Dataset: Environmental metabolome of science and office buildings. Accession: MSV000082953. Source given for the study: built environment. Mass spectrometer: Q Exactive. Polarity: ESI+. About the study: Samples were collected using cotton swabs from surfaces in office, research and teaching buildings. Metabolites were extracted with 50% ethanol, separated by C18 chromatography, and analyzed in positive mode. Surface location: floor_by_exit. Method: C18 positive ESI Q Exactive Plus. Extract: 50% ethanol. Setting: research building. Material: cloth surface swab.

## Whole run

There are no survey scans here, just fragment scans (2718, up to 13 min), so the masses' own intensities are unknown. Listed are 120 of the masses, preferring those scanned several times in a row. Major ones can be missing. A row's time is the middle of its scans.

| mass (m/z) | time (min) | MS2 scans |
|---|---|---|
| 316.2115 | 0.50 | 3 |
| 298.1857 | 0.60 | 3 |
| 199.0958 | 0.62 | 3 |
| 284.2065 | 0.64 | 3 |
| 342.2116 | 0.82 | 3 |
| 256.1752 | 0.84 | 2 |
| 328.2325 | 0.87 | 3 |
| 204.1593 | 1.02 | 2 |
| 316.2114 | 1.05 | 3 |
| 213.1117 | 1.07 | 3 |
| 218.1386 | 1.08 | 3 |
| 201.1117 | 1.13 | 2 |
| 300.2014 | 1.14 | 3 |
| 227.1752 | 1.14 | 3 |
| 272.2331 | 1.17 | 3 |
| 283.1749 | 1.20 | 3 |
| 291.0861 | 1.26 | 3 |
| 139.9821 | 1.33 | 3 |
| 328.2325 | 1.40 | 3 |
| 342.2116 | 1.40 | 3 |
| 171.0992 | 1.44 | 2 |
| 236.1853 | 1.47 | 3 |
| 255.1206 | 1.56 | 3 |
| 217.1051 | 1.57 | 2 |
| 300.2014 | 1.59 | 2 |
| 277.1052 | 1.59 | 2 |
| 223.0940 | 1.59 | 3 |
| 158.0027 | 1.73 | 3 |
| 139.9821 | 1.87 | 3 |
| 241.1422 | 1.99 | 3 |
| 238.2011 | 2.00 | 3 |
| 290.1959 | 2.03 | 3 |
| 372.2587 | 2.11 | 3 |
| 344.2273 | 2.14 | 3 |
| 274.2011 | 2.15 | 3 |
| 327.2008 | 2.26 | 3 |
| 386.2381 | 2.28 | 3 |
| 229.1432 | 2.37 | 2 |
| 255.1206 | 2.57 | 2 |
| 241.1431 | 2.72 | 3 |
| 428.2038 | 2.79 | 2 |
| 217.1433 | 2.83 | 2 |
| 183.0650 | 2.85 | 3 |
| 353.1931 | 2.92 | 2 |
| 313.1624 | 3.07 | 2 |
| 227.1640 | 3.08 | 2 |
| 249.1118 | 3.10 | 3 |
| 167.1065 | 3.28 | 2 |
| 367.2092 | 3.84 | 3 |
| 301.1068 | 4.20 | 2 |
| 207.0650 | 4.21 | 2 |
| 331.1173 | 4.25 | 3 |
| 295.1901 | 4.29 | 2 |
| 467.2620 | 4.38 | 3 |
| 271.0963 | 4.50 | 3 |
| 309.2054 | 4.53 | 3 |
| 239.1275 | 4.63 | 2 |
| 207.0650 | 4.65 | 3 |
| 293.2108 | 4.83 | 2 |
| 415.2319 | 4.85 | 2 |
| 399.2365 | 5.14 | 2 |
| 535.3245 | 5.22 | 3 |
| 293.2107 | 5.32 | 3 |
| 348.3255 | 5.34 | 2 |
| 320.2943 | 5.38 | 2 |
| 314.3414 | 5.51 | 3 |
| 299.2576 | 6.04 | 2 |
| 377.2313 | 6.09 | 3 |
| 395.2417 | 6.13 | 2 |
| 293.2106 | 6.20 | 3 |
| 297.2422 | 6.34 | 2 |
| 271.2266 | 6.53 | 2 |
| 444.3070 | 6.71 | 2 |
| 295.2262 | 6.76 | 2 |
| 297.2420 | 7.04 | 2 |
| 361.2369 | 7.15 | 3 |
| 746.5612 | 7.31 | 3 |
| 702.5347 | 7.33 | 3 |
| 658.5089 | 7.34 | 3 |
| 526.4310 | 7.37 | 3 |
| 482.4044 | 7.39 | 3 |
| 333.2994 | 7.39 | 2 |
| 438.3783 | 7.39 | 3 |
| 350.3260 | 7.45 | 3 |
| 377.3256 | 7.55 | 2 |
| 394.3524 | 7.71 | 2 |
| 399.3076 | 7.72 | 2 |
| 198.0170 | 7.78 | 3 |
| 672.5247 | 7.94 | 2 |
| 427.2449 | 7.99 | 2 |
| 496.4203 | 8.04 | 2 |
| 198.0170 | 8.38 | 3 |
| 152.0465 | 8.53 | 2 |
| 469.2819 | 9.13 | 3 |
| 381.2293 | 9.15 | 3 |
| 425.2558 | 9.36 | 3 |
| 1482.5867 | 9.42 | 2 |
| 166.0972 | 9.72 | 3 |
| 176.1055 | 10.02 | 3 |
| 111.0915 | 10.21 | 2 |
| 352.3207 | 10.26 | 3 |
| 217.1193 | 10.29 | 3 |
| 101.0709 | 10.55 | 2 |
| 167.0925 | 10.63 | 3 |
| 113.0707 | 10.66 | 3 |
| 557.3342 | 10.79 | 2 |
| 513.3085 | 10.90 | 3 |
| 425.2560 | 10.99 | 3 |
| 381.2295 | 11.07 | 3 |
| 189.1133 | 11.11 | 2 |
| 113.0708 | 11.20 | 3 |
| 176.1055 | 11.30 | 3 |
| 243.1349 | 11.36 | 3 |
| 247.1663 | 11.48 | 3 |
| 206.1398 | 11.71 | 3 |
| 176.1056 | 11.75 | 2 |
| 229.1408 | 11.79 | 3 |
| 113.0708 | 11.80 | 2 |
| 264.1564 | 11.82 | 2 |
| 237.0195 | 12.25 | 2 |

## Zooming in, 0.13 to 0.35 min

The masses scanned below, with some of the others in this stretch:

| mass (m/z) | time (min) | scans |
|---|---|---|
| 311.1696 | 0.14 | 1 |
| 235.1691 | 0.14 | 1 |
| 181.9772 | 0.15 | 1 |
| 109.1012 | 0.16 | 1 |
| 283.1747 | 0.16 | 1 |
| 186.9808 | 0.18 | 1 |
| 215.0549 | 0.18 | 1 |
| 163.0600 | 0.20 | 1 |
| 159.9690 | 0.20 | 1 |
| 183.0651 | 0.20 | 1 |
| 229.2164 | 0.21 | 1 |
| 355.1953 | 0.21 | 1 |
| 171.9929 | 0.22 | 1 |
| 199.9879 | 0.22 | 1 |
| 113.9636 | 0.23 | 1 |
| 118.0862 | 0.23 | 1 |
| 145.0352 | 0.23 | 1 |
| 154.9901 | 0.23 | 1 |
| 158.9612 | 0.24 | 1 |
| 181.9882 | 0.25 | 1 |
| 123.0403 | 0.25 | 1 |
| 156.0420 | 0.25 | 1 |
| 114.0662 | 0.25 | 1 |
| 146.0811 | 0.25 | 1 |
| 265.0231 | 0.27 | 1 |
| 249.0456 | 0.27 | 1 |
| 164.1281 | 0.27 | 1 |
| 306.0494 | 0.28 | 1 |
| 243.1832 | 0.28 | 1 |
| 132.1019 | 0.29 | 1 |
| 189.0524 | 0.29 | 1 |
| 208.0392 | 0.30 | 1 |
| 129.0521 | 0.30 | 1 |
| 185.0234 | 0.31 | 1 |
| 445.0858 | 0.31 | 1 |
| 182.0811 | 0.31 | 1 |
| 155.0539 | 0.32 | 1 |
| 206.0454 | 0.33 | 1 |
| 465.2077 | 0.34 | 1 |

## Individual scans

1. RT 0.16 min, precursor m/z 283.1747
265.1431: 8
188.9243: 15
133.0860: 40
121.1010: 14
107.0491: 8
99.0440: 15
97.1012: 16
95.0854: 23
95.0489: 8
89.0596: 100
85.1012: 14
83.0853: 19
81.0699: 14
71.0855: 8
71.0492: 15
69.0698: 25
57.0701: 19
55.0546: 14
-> [M+H]+ of C12H26O7; best candidate, uncertain: Hexaethylene glycol, OCCOCCOCCOCCOCCOCCO. Estimated probability 0.58.
Peak assignments: m/z 133.0860 C6H13O3+ | m/z 121.1010 C9H13+ | m/z 107.0491 C7H7O+ | m/z 99.0440 C5H7O2+ | m/z 97.1012 C7H13+ | m/z 95.0854 C7H11+ | m/z 95.0489 C6H7O+ | m/z 89.0596 C4H9O2+ | m/z 85.1012 C6H13+ | m/z 83.0853 C6H11+ | m/z 81.0699 C6H9+ | m/z 71.0855 C5H11+ | m/z 71.0492 C4H7O+ | m/z 69.0698 C5H9+ | m/z 57.0701 C4H9+ | m/z 55.0546 C4H7+
Structure candidates for C12H26O7 [M+H]+, most likely first: Hexaethylene glycol, OCCOCCOCCOCCOCCOCCO: 0.58 | COC(COCCOCCOCC(OC)OC)OC: 0.05 | none of these: 0.37

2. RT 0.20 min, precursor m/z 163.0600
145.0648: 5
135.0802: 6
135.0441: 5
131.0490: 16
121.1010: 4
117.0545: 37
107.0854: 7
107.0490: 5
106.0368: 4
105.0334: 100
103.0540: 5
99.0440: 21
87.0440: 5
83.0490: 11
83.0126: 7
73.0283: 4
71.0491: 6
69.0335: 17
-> Composition C6H11O5+; not identified further.

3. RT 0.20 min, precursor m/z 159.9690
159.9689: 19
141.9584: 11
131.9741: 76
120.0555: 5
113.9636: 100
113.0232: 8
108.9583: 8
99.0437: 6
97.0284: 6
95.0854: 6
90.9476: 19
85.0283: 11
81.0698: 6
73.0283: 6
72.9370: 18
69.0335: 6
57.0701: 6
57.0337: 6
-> Likely iron adduct ion: FeC3H6NO3+. Estimated probability 0.97.

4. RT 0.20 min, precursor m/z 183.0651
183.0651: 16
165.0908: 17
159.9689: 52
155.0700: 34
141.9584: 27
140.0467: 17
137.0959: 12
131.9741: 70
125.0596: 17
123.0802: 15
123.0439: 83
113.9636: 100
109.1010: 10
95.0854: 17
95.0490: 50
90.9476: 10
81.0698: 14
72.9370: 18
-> C9H11O4+; most likely C9H10O4 as [M+H]+. No structure assigned. Some main peaks are unassigned, so the spectrum may be mixed.

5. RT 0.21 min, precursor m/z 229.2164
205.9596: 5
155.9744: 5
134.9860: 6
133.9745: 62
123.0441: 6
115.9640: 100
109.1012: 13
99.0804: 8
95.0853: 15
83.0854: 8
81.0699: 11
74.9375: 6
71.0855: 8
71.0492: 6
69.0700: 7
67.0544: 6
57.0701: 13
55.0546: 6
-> C14H29O2+; most likely C14H28O2 as [M+H]+. No structure assigned. Some main peaks are unassigned, so the spectrum may be mixed.

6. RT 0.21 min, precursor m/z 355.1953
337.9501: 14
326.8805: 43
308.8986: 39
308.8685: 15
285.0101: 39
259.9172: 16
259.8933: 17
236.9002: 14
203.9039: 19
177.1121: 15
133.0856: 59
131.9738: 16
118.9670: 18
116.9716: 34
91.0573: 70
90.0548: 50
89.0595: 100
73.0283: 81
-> Ion formula probably C15H31O9+. Some main peaks are unassigned, so the spectrum may be mixed.

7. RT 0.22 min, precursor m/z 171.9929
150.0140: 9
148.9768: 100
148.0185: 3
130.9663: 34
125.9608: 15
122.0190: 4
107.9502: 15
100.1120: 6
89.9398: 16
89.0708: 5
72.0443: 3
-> Reads as inorganic or metal-containing ion. Estimated probability 0.80.

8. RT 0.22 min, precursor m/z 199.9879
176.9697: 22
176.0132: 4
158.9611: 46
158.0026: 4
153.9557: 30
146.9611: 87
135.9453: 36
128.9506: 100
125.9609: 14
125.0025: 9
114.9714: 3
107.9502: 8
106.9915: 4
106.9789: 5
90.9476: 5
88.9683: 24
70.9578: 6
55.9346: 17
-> Reads as inorganic or metal-containing ion. Estimated probability 0.80.

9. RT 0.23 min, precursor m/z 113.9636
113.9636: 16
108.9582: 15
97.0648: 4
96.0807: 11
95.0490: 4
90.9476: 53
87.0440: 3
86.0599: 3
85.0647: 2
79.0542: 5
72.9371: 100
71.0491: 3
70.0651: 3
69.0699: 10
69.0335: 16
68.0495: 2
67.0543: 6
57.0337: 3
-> Likely iron adduct ion: FeC2H4NO+. Estimated probability 0.97.

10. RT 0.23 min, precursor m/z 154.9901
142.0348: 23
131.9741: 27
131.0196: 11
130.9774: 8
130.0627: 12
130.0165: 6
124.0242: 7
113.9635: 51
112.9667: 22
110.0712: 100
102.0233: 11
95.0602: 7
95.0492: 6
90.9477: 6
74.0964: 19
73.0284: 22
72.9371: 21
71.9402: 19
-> Likely iron adduct ion: FeC4H7N2O+. A better scan would help confirm this. Estimated probability 0.93.

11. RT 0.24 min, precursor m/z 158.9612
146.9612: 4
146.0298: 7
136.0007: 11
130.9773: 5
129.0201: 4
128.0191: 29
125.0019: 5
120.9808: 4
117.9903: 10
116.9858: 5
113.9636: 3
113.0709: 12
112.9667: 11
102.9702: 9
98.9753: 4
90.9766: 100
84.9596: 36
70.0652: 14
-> Reads as inorganic or metal-containing ion. Estimated probability 0.80.

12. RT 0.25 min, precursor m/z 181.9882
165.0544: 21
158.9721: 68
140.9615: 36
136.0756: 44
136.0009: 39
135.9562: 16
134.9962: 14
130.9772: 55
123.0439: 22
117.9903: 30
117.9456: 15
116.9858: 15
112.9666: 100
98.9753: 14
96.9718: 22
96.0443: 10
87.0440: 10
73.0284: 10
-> Reads as inorganic or metal-containing ion. A better scan would help confirm this. Estimated probability 0.78.

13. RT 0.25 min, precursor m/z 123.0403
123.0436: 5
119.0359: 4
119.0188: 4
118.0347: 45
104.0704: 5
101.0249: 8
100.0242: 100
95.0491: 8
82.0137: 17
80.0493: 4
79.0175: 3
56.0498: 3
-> Likely magnesium adduct ion: MgC4H7N2O+. Estimated probability 0.82.

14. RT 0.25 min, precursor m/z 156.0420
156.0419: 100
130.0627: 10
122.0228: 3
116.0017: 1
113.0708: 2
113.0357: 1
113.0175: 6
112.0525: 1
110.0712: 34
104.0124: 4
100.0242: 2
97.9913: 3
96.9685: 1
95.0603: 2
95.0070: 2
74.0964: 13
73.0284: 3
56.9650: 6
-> Composition C5H11KNO2+; not identified further. Another ion of the same compound would help confirm this.

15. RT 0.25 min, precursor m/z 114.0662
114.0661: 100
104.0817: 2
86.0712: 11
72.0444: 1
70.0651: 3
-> C4H8N3O+; most likely C4H7N3O as [M+H]+. No structure assigned. Estimated probability 0.92.
Peak assignments: m/z 114.0661 precursor | m/z 86.0712 C3H8N3+ | m/z 72.0444 C3H6NO+
Structure candidates for C4H7N3O [M+H]+, most likely first: Creatinine, Cn1cc(O)nc1N: 0.28 | none of these: 0.72

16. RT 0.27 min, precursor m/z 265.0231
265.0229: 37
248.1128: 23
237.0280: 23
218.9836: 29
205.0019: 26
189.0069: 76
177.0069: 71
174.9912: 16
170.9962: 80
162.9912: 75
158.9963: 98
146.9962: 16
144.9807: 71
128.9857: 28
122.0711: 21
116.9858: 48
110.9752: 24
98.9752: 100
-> Likely calcium adduct ion: CaC7H13O8+. Estimated probability 0.97.

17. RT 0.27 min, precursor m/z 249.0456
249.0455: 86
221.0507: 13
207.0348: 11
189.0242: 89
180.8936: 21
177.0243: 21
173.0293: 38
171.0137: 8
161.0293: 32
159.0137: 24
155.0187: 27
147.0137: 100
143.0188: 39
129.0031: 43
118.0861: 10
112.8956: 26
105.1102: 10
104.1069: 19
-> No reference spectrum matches. Formula: undetermined. Neutral losses: CO to 221.0507, C2H2O to 207.0348, C2H4O2 to 189.0242.

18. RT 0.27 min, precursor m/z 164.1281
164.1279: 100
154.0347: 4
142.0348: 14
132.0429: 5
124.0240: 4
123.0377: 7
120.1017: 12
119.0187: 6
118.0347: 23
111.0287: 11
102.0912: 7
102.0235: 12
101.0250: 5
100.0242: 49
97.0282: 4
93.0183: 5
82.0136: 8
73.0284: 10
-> Ion formula probably C7H18NO3+.

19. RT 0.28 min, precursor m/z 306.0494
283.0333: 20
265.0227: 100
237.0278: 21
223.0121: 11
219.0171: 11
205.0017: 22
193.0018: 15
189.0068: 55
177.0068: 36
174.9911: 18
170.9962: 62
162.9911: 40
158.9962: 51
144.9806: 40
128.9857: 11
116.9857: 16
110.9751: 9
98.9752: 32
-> Reads as metal adduct ion. Estimated probability 0.81.

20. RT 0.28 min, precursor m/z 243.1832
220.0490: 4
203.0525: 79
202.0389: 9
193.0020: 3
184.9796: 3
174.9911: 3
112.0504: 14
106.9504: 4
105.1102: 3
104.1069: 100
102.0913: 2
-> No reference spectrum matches. Formula: undetermined. Low-mass fragments fit 112.0504 C4H6N3O+, 104.1069 C5H14NO+. Possible markers: 104.1069 (choline).

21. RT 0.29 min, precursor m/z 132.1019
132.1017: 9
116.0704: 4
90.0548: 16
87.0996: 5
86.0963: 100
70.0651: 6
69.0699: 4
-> [M+H]+ of C6H13NO2; a weak lead is Leucine, CC(C)CC(N)C(=O)O or something close to it. Estimated probability 0.55. Likely class: Carboxylic acids and derivatives.
Peak assignments: m/z 132.1017 precursor | m/z 116.0704 C5H10NO2+ | m/z 90.0548 C3H8NO2+ | m/z 86.0963 C5H12N+ | m/z 70.0651 C4H8N+

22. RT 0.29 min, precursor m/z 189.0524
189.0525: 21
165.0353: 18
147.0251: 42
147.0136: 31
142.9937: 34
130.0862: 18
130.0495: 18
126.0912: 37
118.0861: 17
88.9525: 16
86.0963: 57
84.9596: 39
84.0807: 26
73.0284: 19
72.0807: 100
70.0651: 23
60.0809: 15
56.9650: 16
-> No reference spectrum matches. Formula: undetermined. Low-mass fragments fit 84.0807 C5H10N+, 73.0284 C3H5O2+, 72.0807 C4H10N+, 70.0651 C4H8N+, 60.0809 C3H10N+. Possible markers: 84.0807 (lysine or pipecolate immonium), 70.0651 (proline immonium).

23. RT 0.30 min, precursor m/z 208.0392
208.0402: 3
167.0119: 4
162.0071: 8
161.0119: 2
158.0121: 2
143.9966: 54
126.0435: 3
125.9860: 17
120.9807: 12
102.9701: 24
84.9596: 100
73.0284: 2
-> Likely calcium adduct ion: CaC7H10N3O2+. Estimated probability 0.80.

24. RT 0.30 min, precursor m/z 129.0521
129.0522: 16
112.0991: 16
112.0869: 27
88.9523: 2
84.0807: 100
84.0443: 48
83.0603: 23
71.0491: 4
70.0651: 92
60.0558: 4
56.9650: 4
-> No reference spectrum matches. Formula: undetermined. Low-mass fragments fit 84.0443 C4H6NO+, 83.0603 C4H7N2+. Possible markers: 84.0443 (glutamate or glutamine fragment).

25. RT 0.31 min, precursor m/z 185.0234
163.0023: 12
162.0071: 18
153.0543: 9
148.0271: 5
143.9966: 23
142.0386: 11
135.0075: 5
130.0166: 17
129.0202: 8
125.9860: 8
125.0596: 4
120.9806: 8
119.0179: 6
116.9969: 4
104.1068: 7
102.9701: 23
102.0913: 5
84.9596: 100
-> Likely calcium adduct ion: CaC5H9N2O3+. Estimated probability 0.72.

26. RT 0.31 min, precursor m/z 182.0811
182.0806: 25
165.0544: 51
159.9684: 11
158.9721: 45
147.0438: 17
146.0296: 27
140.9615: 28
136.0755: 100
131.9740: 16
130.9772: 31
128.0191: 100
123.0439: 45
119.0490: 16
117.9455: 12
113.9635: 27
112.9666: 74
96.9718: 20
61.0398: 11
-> [M+H]+ of C9H11NO3; best candidate, uncertain: Tyrosine, NC(Cc1ccc(O)cc1)C(=O)O. Some main peaks are unassigned, so the spectrum may be mixed.

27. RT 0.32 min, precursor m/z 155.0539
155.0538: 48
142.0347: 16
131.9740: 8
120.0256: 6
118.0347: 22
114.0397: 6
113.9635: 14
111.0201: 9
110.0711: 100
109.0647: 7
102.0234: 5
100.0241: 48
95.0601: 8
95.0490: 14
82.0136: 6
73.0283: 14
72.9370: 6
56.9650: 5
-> C3H8N4NaO2+; most likely C3H8N4O2 as [M+Na]+. No structure assigned. Some main peaks are unassigned, so the spectrum may be mixed.

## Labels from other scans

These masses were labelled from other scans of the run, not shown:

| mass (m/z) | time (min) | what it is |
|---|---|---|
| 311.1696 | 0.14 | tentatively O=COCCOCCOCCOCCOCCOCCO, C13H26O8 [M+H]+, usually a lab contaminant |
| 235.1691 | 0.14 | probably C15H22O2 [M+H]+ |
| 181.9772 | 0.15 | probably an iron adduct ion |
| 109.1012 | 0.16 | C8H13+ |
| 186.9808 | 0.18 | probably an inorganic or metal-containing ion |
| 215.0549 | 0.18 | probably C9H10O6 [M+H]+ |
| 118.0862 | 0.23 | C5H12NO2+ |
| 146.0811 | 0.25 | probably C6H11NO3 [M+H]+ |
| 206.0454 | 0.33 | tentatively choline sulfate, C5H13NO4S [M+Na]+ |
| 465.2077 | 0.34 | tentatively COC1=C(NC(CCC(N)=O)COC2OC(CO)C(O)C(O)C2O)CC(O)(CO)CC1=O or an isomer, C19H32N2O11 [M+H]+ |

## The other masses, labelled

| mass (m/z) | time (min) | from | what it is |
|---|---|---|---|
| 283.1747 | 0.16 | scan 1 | tentatively Hexaethylene glycol, C12H26O7 [M+H]+, usually a lab contaminant |
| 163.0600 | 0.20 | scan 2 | probably C6H11O5+ |
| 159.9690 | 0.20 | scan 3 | probably an iron adduct ion |
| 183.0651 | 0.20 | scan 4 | probably C9H10O4 [M+H]+ (the spectrum may be mixed) |
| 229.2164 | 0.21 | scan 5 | probably C14H28O2 [M+H]+ (the spectrum may be mixed) |
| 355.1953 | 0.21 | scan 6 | tentatively C15H31O9+ (the spectrum may be mixed) |
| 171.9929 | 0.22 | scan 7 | probably an inorganic or metal-containing ion |
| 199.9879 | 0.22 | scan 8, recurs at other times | probably an inorganic or metal-containing ion (perhaps background, or a peak's tail) |
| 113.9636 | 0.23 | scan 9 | probably an iron adduct ion |
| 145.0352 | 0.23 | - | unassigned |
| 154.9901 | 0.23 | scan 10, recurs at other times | probably an iron adduct ion (perhaps background, or a peak's tail) |
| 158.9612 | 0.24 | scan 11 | probably an inorganic or metal-containing ion |
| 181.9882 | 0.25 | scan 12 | probably an inorganic or metal-containing ion |
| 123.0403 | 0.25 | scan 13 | probably a magnesium adduct ion |
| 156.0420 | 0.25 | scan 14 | probably C5H11KNO2+ |
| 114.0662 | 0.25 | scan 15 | probably C4H7N3O [M+H]+ |
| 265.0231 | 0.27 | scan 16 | probably a calcium adduct ion |
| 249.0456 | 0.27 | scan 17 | unassigned |
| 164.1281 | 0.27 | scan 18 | tentatively C7H18NO3+ |
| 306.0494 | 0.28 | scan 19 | probably a metal adduct ion |
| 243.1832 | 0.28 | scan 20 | unassigned |
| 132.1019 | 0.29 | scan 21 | tentatively Leucine or an isomer, C6H13NO2 [M+H]+ |
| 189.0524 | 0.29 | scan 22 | unassigned |
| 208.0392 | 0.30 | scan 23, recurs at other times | probably a calcium adduct ion (perhaps background, or a peak's tail) |
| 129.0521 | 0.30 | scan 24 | unassigned |
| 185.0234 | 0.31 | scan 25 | probably a calcium adduct ion |
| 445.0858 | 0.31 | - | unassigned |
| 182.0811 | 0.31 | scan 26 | tentatively Tyrosine, C9H11NO3 [M+H]+ (the spectrum may be mixed) |
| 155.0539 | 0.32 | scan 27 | probably C3H8N4O2 [M+Na]+ (the spectrum may be mixed) |